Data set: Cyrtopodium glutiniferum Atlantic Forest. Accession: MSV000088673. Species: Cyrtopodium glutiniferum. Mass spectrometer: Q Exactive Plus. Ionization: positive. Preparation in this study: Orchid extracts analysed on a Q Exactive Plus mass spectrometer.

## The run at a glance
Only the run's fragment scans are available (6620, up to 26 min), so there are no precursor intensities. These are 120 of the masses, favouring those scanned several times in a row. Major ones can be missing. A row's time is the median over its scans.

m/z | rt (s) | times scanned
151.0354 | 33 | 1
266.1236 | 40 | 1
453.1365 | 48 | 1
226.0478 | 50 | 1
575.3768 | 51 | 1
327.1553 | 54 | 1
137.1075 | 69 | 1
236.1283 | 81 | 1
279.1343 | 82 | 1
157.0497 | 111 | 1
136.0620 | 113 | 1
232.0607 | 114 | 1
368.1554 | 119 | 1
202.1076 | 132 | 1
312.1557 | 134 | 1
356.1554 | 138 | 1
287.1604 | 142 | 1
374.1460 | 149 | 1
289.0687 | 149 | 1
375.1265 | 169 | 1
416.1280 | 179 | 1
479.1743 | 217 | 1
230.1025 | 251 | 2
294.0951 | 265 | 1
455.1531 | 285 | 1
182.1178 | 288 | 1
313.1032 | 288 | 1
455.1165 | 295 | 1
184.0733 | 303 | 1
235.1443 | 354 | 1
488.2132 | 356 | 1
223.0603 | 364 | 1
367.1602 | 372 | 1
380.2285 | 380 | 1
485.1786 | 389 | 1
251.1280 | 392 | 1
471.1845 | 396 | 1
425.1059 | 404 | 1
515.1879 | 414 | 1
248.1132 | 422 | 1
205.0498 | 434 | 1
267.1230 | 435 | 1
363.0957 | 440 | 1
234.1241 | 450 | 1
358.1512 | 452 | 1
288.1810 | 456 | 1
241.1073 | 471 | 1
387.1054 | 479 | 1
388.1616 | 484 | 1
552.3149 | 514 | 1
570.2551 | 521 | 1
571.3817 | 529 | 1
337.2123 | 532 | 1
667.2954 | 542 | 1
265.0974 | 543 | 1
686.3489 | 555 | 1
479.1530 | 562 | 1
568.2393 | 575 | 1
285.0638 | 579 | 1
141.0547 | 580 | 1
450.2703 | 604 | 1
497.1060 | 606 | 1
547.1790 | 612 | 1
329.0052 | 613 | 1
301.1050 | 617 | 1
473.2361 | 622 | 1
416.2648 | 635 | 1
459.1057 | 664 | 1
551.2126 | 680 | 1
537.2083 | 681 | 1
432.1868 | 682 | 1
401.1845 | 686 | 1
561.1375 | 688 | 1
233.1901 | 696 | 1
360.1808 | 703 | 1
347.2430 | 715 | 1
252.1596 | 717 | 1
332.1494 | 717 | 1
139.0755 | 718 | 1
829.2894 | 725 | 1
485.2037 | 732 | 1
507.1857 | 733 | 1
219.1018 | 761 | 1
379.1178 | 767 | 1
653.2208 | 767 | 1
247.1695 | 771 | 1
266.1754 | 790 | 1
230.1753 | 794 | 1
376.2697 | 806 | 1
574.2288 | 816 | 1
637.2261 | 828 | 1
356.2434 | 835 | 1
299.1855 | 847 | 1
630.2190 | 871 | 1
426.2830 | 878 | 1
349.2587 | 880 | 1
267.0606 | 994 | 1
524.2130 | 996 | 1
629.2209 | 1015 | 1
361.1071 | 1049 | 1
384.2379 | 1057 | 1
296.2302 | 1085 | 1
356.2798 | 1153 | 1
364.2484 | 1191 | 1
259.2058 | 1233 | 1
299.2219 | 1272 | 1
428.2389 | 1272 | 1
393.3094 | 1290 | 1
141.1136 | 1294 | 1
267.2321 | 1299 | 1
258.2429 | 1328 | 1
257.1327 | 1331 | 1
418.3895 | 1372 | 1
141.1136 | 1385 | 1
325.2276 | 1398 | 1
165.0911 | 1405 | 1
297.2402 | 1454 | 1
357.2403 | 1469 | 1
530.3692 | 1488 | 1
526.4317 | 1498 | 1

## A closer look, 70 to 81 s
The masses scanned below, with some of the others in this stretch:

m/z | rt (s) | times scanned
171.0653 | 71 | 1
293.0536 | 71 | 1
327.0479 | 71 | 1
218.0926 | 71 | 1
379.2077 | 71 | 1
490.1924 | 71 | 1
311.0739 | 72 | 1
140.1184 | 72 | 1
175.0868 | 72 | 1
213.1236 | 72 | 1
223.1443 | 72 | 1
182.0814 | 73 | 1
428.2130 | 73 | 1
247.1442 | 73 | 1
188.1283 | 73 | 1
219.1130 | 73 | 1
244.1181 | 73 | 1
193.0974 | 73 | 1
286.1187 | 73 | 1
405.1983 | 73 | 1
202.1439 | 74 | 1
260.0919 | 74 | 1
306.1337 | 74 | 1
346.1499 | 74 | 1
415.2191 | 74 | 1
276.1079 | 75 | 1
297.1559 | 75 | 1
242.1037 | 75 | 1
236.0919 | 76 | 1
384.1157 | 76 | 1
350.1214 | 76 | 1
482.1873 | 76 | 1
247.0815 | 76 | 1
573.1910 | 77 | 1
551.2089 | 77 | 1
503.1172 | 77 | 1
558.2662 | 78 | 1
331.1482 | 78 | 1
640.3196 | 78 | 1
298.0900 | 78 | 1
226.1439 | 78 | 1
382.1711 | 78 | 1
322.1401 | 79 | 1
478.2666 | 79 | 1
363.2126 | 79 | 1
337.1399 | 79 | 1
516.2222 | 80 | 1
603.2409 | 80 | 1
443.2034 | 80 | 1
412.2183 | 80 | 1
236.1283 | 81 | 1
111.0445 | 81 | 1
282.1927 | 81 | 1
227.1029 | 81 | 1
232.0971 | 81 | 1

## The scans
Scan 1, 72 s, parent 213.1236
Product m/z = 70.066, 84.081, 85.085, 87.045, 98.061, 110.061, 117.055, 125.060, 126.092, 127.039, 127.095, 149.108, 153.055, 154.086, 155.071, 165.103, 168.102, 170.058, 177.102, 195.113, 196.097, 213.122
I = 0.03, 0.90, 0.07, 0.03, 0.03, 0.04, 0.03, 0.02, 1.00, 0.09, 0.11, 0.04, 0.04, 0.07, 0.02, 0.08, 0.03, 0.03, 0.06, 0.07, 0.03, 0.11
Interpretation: Composition C10H17N2O3+; not identified further.
Peaks:
- 213.122 C10H17N2O3+ (precursor)
- 195.113 C10H15N2O2+ (loss of H2O)
- 177.102 C10H13N2O+ (loss of 2 H2O)
- 165.103 C9H13N2O+ (loss of CH4O2)
- 154.086 C8H12NO2+ (loss of C2H5NO)
- 153.055 C8H9O3+ (loss of C2H8N2)
- 127.039 C6H7O3+ (loss of C4H10N2)
- 126.092 C7H12NO+ (loss of C3H5NO2)
- 84.081 C5H10N+

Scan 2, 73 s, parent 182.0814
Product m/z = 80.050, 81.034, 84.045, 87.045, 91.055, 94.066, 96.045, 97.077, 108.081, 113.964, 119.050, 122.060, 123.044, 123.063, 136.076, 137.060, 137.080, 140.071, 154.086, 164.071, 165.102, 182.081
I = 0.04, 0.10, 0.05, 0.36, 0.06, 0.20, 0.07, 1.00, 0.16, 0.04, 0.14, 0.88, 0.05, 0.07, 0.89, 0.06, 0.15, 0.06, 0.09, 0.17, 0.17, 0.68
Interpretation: Composition C9H12NO3+; not identified further.
Peaks:
- 182.081 C9H12NO3+ (precursor)
- 164.071 C9H10NO2+ (loss of H2O)
- 154.086 C8H12NO2+ (loss of CO)
- 140.071 C7H10NO2+ (loss of C2H2O)
- 137.060 C8H9O2+ (loss of CH3NO)
- 136.076 C8H10NO+ (loss of CH2O2)
- 123.044 C7H7O2+ (loss of C2H5NO)
- 122.060 C7H8NO+ (loss of C2H4O2)
- 119.050 C8H7O+ (loss of CH5NO2)
- 108.081 C7H10N+ (loss of C2H2O3)
- 96.045 C5H6NO+ (loss of C4H6O2)
- 94.066 C6H8N+ (loss of C3H4O3)
- 91.055 C7H7+ (loss of C2H5NO3)
- 87.045 C4H7O2+ (loss of C5H5NO)
- 84.045 C4H6NO+ (loss of C5H6O2)
- 81.034 C5H5O+
- 80.050 C5H6N+

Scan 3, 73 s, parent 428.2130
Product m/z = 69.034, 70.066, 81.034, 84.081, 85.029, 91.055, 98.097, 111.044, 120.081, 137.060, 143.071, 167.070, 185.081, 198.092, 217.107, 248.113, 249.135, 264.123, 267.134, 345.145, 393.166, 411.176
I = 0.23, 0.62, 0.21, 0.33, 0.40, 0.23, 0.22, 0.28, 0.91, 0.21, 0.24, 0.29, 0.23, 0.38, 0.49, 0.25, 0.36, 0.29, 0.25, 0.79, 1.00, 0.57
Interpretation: Fragments with one fitting formula: 143.071 C7H11O3+, 120.081 C8H10N+, 111.044 C6H7O2+, 98.097 C6H12N+, 91.055 C7H7+, 85.029 C4H5O2+, 84.081 C5H10N+, 81.034 C5H5O+, 70.066 C4H8N+, 69.034 C4H5O+.

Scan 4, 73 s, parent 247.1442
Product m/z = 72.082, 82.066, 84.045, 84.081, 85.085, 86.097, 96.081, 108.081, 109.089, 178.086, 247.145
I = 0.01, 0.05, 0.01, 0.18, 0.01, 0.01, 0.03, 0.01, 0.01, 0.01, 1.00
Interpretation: Composition C14H19N2O2+; not identified further.
Peaks:
- 247.145 C14H19N2O2+ (precursor)
- 178.086 C10H12NO2+ (loss of C4H7N)
- 96.081 C6H10N+
- 86.097 C5H12N+
- 84.081 C5H10N+
- 82.066 C5H8N+

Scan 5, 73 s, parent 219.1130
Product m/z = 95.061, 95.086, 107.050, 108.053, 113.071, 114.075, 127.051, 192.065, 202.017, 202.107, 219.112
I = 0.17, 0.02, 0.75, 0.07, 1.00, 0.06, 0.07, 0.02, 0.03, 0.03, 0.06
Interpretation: C12H15N2O2+; most likely C12H14N2O2 as [M+H]+. No structure assigned.
Peaks:
- 219.112 C12H15N2O2+ (precursor)
- 127.051 C5H7N2O2+ (loss of C7H8)
- 113.071 C5H9N2O+
- 107.050 C7H7O+
- 95.061 C5H7N2+

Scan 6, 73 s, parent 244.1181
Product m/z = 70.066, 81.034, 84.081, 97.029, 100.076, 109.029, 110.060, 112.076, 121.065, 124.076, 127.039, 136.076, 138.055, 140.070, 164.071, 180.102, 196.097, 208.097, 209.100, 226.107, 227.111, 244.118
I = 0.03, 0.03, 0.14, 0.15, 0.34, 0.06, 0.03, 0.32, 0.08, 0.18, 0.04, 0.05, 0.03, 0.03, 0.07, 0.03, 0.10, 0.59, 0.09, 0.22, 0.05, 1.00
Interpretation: Composition C11H18NO5+; not identified further. Class: Organooxygen compounds.
Structure candidates for C11H19NO6 [M+H-H2O]+, most likely first:
- O=C1CCCCN1CC1(O)OC(CO)C(O)C1O (in silico) (0.09)
- O=C1CCCCN1CC1(O)OCC(O)C(O)C1O (in silico) (0.04)
- something else (0.87)
Peaks:
- 244.118 C11H18NO5+ (precursor)
- 226.107 C11H16NO4+ (loss of H2O)
- 208.097 C11H14NO3+ (loss of 2 H2O)
- 180.102 C10H14NO2+ (loss of CH2O2 + H2O)
- 164.071 C9H10NO2+
- 140.070 C7H10NO2+
- 138.055 C7H8NO2+
- 136.076 C8H10NO+
- 127.039 C6H7O3+
- 124.076 C7H10NO+
- 121.065 C8H9O+
- 112.076 C6H10NO+
- 110.060 C6H8NO+
- 109.029 C6H5O2+
- 100.076 C5H10NO+
- 97.029 C5H5O2+
- 84.081 C5H10N+
- 81.034 C5H5O+
- 70.066 C4H8N+

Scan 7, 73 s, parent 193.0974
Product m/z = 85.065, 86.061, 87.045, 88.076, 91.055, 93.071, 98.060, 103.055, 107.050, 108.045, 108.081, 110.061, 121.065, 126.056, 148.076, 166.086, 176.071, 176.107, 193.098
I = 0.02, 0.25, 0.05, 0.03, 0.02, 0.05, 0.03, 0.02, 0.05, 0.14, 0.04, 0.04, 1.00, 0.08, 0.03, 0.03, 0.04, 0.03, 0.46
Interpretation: C10H13N2O2+; most likely C10H12N2O2 as [M+H]+. No structure assigned.
Structure candidates for C10H12N2O2 [M+H]+, most likely first:
- N=CC(=O)NCCc1ccc(O)cc1 (in silico) (0.20)
- something else (0.80)
Peaks:
- 193.098 C10H13N2O2+ (precursor)
- 126.056 C6H8NO2+ (loss of C4H5N)
- 121.065 C8H9O+ (loss of C2H4N2O)
- 108.045 C6H6NO+ (loss of C4H7NO)
- 107.050 C7H7O+ (loss of C3H6N2O)
- 93.071 C7H9+
- 87.045 C4H7O2+
- 86.061 C4H8NO+

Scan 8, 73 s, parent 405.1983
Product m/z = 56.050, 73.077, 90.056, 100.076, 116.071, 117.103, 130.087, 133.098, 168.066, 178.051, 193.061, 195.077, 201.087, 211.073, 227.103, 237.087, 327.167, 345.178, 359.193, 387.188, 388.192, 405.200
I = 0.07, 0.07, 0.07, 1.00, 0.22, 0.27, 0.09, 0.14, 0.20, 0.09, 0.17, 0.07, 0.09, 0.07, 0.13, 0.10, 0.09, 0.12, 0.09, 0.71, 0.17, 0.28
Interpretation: Tentatively CC(=O)NCCCNC(=O)CC(O)(CC(=O)NCCCN(O)C(C)=O)C(=O)O or a related isomer (C16H28N4O8, [M+H]+).
Structure candidates for C16H28N4O8 [M+H]+, most likely first:
- CC(=O)NCCCNC(=O)CC(O)(CC(=O)NCCCN(O)C(C)=O)C(=O)O (0.32)
- something else (0.68)
Peaks:
- 405.200 C16H29N4O8+ (precursor)
- 387.188 C16H27N4O7+ (loss of H2O)
- 345.178 C14H25N4O6+ (loss of C2H4O2)
- 327.167 C14H23N4O5+ (loss of C2H6O3)
- 227.103 C10H15N2O4+
- 211.073 C9H11N2O4+
- 201.087 C8H13N2O4+
- 195.077 C9H11N2O3+
- 193.061 C9H9N2O3+
- 178.051 C9H8NO3+
- 168.066 C8H10NO3+
- 133.098 C5H13N2O2+
- 130.087 C6H12NO2+
- 117.103 C5H13N2O+
- 116.071 C5H10NO2+
- 100.076 C5H10NO+
- 90.056 C3H8NO2+
- 73.077 C3H9N2+
- 56.050 C3H6N+

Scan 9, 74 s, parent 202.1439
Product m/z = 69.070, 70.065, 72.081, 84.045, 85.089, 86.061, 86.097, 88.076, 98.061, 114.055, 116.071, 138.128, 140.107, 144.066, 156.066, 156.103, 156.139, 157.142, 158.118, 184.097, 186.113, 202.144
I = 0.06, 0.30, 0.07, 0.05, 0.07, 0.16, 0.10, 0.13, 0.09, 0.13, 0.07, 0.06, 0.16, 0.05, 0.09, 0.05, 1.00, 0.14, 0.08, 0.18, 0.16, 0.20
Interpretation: C10H20NO3+; most likely C10H19NO3 as [M+H]+. No structure assigned. Class: Carboxylic acids and derivatives.
Peaks:
- 202.144 C10H20NO3+ (precursor)
- 186.113 C9H16NO3+ (loss of CH4)
- 158.118 C8H16NO2+ (loss of C2H4O)
- 156.139 C9H18NO+ (loss of CH2O2)
- 156.103 C8H14NO2+ (loss of C2H6O)
- 144.066 C6H10NO3+ (loss of C4H10)
- 140.107 C8H14NO+ (loss of C2H6O2)
- 138.128 C9H16N+ (loss of CH2O2 + H2O)
- 116.071 C5H10NO2+ (loss of C5H10O)
- 114.055 C5H8NO2+ (loss of C5H12O)
- 98.061 C5H8NO+
- 88.076 C4H10NO+
- 86.097 C5H12N+
- 86.061 C4H8NO+
- 84.045 C4H6NO+
- 72.081 C4H10N+
- 70.065 C4H8N+
- 69.070 C5H9+

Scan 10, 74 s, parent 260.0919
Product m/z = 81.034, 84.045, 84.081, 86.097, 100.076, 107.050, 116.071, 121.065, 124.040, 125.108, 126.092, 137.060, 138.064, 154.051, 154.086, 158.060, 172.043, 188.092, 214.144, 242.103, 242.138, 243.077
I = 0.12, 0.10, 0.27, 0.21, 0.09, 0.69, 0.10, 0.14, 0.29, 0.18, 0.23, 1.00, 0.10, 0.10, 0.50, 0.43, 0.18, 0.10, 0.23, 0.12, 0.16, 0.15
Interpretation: C14H14NO4+; most likely C14H13NO4 as [M+H]+. No structure assigned.
Peaks:
- 158.060 C10H8NO+
- 154.051 C7H8NO3+
- 137.060 C8H9O2+
- 124.040 C6H6NO2+
- 121.065 C8H9O+
- 107.050 C7H7O+
- 84.045 C4H6NO+
- 81.034 C5H5O+

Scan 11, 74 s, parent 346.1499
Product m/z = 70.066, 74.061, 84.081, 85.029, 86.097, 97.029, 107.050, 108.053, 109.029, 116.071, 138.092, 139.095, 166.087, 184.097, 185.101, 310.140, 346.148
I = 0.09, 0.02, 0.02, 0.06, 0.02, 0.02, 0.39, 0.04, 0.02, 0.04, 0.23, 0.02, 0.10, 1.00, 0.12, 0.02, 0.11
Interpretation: C15H24NO8+; most likely C15H23NO8 as [M+H]+. No structure assigned.
Peaks:
- 346.148 C15H24NO8+ (precursor)
- 184.097 C9H14NO3+
- 166.087 C9H12NO2+
- 138.092 C8H12NO+
- 116.071 C5H10NO2+
- 107.050 C7H7O+
- 85.029 C4H5O2+
- 70.066 C4H8N+

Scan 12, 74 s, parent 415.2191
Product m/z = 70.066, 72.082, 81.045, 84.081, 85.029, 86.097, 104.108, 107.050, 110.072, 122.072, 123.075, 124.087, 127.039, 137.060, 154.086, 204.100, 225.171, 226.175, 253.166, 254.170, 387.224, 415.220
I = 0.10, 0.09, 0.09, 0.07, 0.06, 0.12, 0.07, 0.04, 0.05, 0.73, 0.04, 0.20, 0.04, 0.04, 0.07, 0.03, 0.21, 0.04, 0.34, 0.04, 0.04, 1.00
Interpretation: Precursor loses C6H10O5 to 253.166. Fragments with one fitting formula: 127.039 C6H7O3+, 124.087 C6H10N3+, 122.072 C6H8N3+, 110.072 C5H8N3+, 107.050 C7H7O+, 104.108 C5H14NO+, 86.097 C5H12N+, 85.029 C4H5O2+, 84.081 C5H10N+, 81.045 C4H5N2+. Candidate ion formulas, none certain: C18H31N4O7+, score 0.30.

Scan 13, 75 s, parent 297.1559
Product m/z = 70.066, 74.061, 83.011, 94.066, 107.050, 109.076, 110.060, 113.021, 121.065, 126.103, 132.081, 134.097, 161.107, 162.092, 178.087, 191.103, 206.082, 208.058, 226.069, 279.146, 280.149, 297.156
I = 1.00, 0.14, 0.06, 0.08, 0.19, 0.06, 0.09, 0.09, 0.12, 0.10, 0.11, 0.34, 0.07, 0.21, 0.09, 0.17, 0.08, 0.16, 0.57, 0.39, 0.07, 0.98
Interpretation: Tentative composition C13H21N4O4+.
Structure candidates for C13H20N4O4 [M+H]+, most likely first:
- CNC(=N)NCCCC(C(=O)O)n1c(C=O)ccc1CO (in silico) (0.13)
- something else (0.87)
Peaks:
- 297.156 C13H21N4O4+ (precursor)
- 279.146 C13H19N4O3+ (loss of H2O)
- 206.082 C11H12NO3+ (loss of C2H9N3O)
- 191.103 C7H15N2O4+
- 178.087 C10H12NO2+
- 162.092 C10H12NO+
- 161.107 C10H13N2+
- 134.097 C9H12N+
- 132.081 C9H10N+
- 126.103 C6H12N3+
- 121.065 C8H9O+
- 110.060 C6H8NO+
- 109.076 C6H9N2+
- 107.050 C7H7O+
- 94.066 C6H8N+
- 74.061 C3H8NO+
- 70.066 C4H8N+

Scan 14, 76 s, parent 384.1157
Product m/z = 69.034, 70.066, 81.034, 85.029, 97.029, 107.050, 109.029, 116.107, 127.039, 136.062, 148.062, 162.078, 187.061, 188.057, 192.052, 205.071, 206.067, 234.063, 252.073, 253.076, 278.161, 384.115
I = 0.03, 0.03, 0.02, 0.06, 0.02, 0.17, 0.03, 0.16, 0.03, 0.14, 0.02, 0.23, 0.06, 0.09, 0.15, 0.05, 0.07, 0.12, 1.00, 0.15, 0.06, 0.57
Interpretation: Level 3: C14H17N5O8 | [M+H]+ | S-N6-succinyladenosine or isomer | O=C(O)CC(Nc1ncnc2c1ncn2C1OC(CO)C(O)C1O)C(=O)O. Class: Purine nucleosides.
Peaks:
- 384.115 C14H18N5O8+ (precursor)
- 252.073 C9H10N5O4+
- 136.062 C5H6N5+
- 97.029 C5H5O2+
- 85.029 C4H5O2+

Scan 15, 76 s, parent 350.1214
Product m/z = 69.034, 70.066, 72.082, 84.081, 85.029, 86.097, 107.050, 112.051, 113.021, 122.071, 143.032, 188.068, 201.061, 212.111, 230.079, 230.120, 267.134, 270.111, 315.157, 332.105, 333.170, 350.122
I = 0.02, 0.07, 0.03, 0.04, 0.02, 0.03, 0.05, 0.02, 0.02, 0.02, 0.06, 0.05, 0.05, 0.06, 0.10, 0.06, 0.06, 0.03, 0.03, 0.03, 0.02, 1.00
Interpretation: Tentative composition C15H21NNaO7+.
Peaks:
- 350.122 C15H21NNaO7+ (precursor)
- 270.111 C14H17NNaO3+ (loss of CH4O4)
- 230.079 C11H13NNaO3+
- 188.068 C9H11NNaO2+
- 143.032 C4H8NaO4+
- 113.021 C3H6NaO3+
- 107.050 C7H7O+
- 86.097 C5H12N+
- 85.029 C4H5O2+
- 84.081 C5H10N+
- 72.082 C4H10N+
- 70.066 C4H8N+
- 69.034 C4H5O+

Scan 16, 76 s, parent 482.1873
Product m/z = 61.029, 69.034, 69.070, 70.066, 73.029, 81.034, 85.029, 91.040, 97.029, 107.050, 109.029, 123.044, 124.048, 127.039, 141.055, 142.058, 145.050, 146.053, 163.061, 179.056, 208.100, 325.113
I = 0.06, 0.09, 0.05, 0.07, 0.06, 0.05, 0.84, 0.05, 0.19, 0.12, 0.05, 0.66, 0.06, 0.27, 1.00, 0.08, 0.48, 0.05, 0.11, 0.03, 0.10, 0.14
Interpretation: Composition C19H32NO13+; not identified further. Class: Organooxygen compounds.
Peaks:
- 325.113 C12H21O10+
- 163.061 C6H11O5+
- 145.050 C6H9O4+
- 141.055 C7H9O3+
- 127.039 C6H7O3+
- 123.044 C7H7O2+
- 109.029 C6H5O2+
- 107.050 C7H7O+
- 97.029 C5H5O2+
- 91.040 C3H7O3+
- 85.029 C4H5O2+
- 81.034 C5H5O+
- 73.029 C3H5O2+
- 69.070 C5H9+
- 69.034 C4H5O+
- 61.029 C2H5O2+

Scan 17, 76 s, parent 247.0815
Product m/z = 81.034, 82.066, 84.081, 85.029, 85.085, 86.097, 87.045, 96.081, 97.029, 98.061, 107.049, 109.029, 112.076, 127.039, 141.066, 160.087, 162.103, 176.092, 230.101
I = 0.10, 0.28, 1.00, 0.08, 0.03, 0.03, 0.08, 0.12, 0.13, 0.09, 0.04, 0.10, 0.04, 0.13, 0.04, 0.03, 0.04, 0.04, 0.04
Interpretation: Fragments with one fitting formula: 127.039 C6H7O3+, 109.029 C6H5O2+, 98.061 C5H8NO+, 97.029 C5H5O2+, 96.081 C6H10N+, 87.045 C4H7O2+, 85.029 C4H5O2+, 84.081 C5H10N+, 82.066 C5H8N+, 81.034 C5H5O+.

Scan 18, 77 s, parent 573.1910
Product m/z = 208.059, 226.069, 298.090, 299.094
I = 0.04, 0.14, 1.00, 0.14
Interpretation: C22H34N2NaO14+; most likely C11H17NO7 as [2M+Na]+. No structure assigned. Another ion of the same compound would help confirm this.
Peaks:
- 298.090 C11H17NNaO7+
- 226.069 C8H13NNaO5+
- 208.059 C8H11NNaO4+

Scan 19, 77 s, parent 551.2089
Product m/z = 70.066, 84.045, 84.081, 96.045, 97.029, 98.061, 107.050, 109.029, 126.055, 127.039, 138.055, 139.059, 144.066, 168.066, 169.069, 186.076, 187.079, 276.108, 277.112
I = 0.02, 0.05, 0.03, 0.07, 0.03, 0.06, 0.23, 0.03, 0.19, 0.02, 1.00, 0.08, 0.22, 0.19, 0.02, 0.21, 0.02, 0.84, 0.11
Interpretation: Appears at about the same time as scan 18, and the two masses fit one molecule, C11H17NO7, as [2M+Na]+ there and [2M+H]+ here. So this ion is probably C22H35N2O14+.
Peaks:
- 276.108 C11H18NO7+
- 186.076 C8H12NO4+
- 168.066 C8H10NO3+
- 144.066 C6H10NO3+
- 138.055 C7H8NO2+
- 126.055 C6H8NO2+
- 107.050 C7H7O+
- 98.061 C5H8NO+
- 96.045 C5H6NO+
- 84.045 C4H6NO+

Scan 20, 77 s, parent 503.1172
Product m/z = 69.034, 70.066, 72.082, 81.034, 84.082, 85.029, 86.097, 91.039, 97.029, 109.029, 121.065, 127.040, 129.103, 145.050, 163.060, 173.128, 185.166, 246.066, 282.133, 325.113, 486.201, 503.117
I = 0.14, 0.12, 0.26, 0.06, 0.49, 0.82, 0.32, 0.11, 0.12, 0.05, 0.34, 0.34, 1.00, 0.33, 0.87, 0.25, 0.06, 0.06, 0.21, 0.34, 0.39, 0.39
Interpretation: Fragments with one fitting formula: 163.060 C6H11O5+, 129.103 C6H13N2O+, 127.040 C6H7O3+, 121.065 C8H9O+, 109.029 C6H5O2+, 97.029 C5H5O2+, 91.039 C3H7O3+, 86.097 C5H12N+, 85.029 C4H5O2+, 84.082 C5H10N+, 81.034 C5H5O+, 70.066 C4H8N+, 69.034 C4H5O+. Candidate ion formulas, none certain: C16H27N2O14S+, score 0.12.

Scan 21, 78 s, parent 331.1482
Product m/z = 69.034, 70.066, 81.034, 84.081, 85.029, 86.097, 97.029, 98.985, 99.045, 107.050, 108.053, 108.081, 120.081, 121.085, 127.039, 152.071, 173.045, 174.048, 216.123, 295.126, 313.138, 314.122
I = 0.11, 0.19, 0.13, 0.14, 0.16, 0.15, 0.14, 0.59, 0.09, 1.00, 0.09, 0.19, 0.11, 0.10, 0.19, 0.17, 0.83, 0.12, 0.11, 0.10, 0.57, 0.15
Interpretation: Precursor loses NH3 to 314.122, H2O to 313.138. Candidate ion formulas, none certain: C12H24N2NaO7+, score 0.53. If right, neutral C12H24N2O7, [M+Na]+. Assuming C12H24N2NaO7+: assigned product ions: 314.122 C12H21NNaO7+, 313.138 C12H22N2NaO6+, 216.123 C10H18NO4+, 173.045 C7H9O5+, 152.071 C8H10NO2+, 127.039 C6H7O3+, 120.081 C8H10N+, 108.081 C7H10N+, 107.050 C7H7O+, 99.045 C5H7O2+, 97.029 C5H5O2+, 86.097 C5H12N+, 85.029 C4H5O2+, 84.081 C5H10N+, 81.034 C5H5O+, 70.066 C4H8N+, 69.034 C4H5O+.

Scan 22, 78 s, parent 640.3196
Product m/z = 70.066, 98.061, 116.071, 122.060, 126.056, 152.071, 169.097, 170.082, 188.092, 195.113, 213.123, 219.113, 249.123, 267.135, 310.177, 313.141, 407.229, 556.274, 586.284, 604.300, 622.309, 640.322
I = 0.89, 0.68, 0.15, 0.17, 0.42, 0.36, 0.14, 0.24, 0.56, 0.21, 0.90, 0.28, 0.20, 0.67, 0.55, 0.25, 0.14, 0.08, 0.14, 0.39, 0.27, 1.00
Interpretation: Precursor loses 2 H2O to 604.300. Fragments with one fitting formula: 170.082 C8H12NO3+, 152.071 C8H10NO2+, 126.056 C6H8NO2+, 122.060 C7H8NO+, 116.071 C5H10NO2+, 98.061 C5H8NO+.

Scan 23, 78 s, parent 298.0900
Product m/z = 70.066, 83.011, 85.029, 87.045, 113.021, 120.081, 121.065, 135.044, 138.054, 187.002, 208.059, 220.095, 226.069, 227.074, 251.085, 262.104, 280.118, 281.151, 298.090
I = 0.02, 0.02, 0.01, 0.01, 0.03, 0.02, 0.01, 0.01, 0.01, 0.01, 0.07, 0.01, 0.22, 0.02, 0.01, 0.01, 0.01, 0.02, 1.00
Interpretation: Comes out with scan 18, and together they fit one molecule, C11H17NO7, as [2M+Na]+ there and [M+Na]+ here. The ion is then C11H17NNaO7+.
Peaks:
- 298.090 C11H17NNaO7+ (precursor)
- 226.069 C8H13NNaO5+ (loss of C3H4O2)
- 208.059 C8H11NNaO4+ (loss of C3H6O3)
- 120.081 C8H10N+
- 113.021 C3H6NaO3+
- 83.011 C2H4NaO2+
- 70.066 C4H8N+

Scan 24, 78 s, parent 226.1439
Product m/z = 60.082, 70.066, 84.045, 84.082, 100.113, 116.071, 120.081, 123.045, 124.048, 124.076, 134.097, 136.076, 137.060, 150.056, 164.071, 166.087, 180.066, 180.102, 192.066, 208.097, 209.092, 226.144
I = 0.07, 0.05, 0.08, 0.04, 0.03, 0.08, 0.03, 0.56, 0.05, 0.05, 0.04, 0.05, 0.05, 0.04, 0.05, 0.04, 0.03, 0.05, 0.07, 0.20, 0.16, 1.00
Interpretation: C12H20NO3+; most likely C12H20NO3 as [M]+. No structure assigned.
Peaks:
- 226.144 C12H20NO3+ (precursor)
- 180.102 C10H14NO2+ (loss of C2H6O)
- 166.087 C9H12NO2+ (loss of C3H8O)
- 164.071 C9H10NO2+
- 137.060 C8H9O2+ (loss of C4H11NO)
- 136.076 C8H10NO+ (loss of C4H10O2)
- 134.097 C9H12N+ (loss of C3H8O3)
- 124.076 C7H10NO+
- 123.045 C7H7O2+
- 120.081 C8H10N+
- 116.071 C5H10NO2+
- 100.113 C6H14N+
- 84.082 C5H10N+
- 84.045 C4H6NO+
- 70.066 C4H8N+
- 60.082 C3H10N+

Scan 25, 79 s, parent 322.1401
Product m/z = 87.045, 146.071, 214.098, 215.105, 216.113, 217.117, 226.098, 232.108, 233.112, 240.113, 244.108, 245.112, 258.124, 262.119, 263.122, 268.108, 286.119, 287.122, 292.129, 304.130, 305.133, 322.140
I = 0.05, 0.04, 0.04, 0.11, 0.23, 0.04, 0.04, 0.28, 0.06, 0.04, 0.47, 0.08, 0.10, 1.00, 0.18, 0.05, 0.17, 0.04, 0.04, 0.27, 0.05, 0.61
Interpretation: C15H20N3O5+; most likely C15H19N3O5 as [M+H]+. No structure assigned.
Peaks:
- 322.140 C15H20N3O5+ (precursor)
- 304.130 C15H18N3O4+ (loss of H2O)
- 292.129 C14H18N3O4+ (loss of CH2O)
- 286.119 C15H16N3O3+ (loss of 2 H2O)
- 268.108 C15H14N3O2+ (loss of 3 H2O)
- 262.119 C13H16N3O3+ (loss of C2H4O2)
- 258.124 C14H16N3O2+ (loss of CH2O2 + H2O)
- 244.108 C13H14N3O2+ (loss of C2H6O3)
- 240.113 C14H14N3O+
- 232.108 C12H14N3O2+ (loss of C3H6O3)
- 226.098 C13H12N3O+
- 216.113 C12H14N3O+
- 215.105 C12H13N3O+•
- 146.071 C8H8N3+
- 87.045 C4H7O2+

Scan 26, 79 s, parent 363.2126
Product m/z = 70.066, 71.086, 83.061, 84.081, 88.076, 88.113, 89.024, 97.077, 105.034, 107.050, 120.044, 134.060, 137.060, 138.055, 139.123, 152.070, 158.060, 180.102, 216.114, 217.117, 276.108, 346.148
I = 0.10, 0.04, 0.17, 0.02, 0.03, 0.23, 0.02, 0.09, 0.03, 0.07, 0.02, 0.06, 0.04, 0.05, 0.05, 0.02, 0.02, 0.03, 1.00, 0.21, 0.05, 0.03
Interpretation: Fragments with one fitting formula: 107.050 C7H7O+, 97.077 C5H9N2+, 88.113 C5H14N+, 83.061 C4H7N2+.

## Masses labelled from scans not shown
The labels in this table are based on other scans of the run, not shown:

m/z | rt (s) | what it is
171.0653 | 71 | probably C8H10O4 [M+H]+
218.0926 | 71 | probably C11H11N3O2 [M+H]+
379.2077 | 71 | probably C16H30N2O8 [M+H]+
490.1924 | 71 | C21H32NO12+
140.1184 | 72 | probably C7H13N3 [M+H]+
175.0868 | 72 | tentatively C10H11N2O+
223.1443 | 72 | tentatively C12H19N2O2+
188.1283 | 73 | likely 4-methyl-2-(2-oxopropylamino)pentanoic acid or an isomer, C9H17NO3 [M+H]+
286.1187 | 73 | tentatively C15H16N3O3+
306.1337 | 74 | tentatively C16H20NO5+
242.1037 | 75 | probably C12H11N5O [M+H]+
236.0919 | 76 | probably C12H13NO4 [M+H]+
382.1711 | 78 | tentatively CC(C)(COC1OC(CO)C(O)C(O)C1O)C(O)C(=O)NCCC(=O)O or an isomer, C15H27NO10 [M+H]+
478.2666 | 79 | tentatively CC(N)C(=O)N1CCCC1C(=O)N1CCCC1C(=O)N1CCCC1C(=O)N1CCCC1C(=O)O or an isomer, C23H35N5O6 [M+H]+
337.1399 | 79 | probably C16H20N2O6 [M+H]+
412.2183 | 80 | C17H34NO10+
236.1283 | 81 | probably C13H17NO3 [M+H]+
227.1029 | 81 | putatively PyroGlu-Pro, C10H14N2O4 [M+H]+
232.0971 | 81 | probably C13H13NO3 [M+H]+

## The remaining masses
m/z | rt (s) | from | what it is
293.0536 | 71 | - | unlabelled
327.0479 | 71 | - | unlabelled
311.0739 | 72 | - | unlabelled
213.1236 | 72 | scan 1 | C10H17N2O3+
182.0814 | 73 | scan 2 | C9H12NO3+
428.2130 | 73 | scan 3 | unlabelled
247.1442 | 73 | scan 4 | C14H19N2O2+
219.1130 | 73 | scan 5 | probably C12H14N2O2 [M+H]+
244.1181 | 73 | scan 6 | C11H18NO5+
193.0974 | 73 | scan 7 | probably C10H12N2O2 [M+H]+
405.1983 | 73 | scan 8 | tentatively CC(=O)NCCCNC(=O)CC(O)(CC(=O)NCCCN(O)C(C)=O)C(=O)O or an isomer, C16H28N4O8 [M+H]+
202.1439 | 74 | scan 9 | probably C10H19NO3 [M+H]+
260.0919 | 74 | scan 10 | probably C14H13NO4 [M+H]+
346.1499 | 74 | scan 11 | probably C15H23NO8 [M+H]+
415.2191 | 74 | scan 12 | unlabelled
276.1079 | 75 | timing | probably [M+H]+ of the molecule that gives 573.1910 (C11H17NO7)
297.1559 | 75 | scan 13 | tentatively C13H21N4O4+
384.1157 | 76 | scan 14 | tentatively S-N6-succinyladenosine or an isomer, C14H17N5O8 [M+H]+
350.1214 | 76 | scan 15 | tentatively C15H21NNaO7+
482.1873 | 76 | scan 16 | C19H32NO13+
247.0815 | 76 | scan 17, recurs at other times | unlabelled (perhaps background, or a peak's tail)
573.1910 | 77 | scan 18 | probably C11H17NO7 [2M+Na]+
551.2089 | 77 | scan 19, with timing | probably [2M+H]+ of the molecule that gives 573.1910 (C11H17NO7)
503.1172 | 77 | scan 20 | unlabelled
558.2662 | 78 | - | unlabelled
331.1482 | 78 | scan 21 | unlabelled
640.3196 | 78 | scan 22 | unlabelled
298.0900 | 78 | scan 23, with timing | probably [M+Na]+ of the molecule that gives 573.1910 (C11H17NO7)
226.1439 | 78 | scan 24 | probably C12H20NO3 [M]+
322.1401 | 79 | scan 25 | probably C15H19N3O5 [M+H]+
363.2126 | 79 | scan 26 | unlabelled
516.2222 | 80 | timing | probably [M+K]+ of the molecule that gives 478.2666 (C23H35N5O6)
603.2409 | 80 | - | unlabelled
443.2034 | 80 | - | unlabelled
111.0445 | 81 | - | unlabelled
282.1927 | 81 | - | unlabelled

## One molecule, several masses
- At 77 s, 4 masses probably come from one molecule, C11H17NO7: 573.1910 [2M+Na]+, 276.1079 [M+H]+, 298.0900 [M+Na]+ and 551.2089 [2M+H]+.
- At 79 s, 2 masses probably come from one molecule, tentatively CC(N)C(=O)N1CCCC1C(=O)N1CCCC1C(=O)N1CCCC1C(=O)N1CCCC1C(=O)O or an isomer (C23H35N5O6): 478.2666 [M+H]+ and 516.2222 [M+K]+.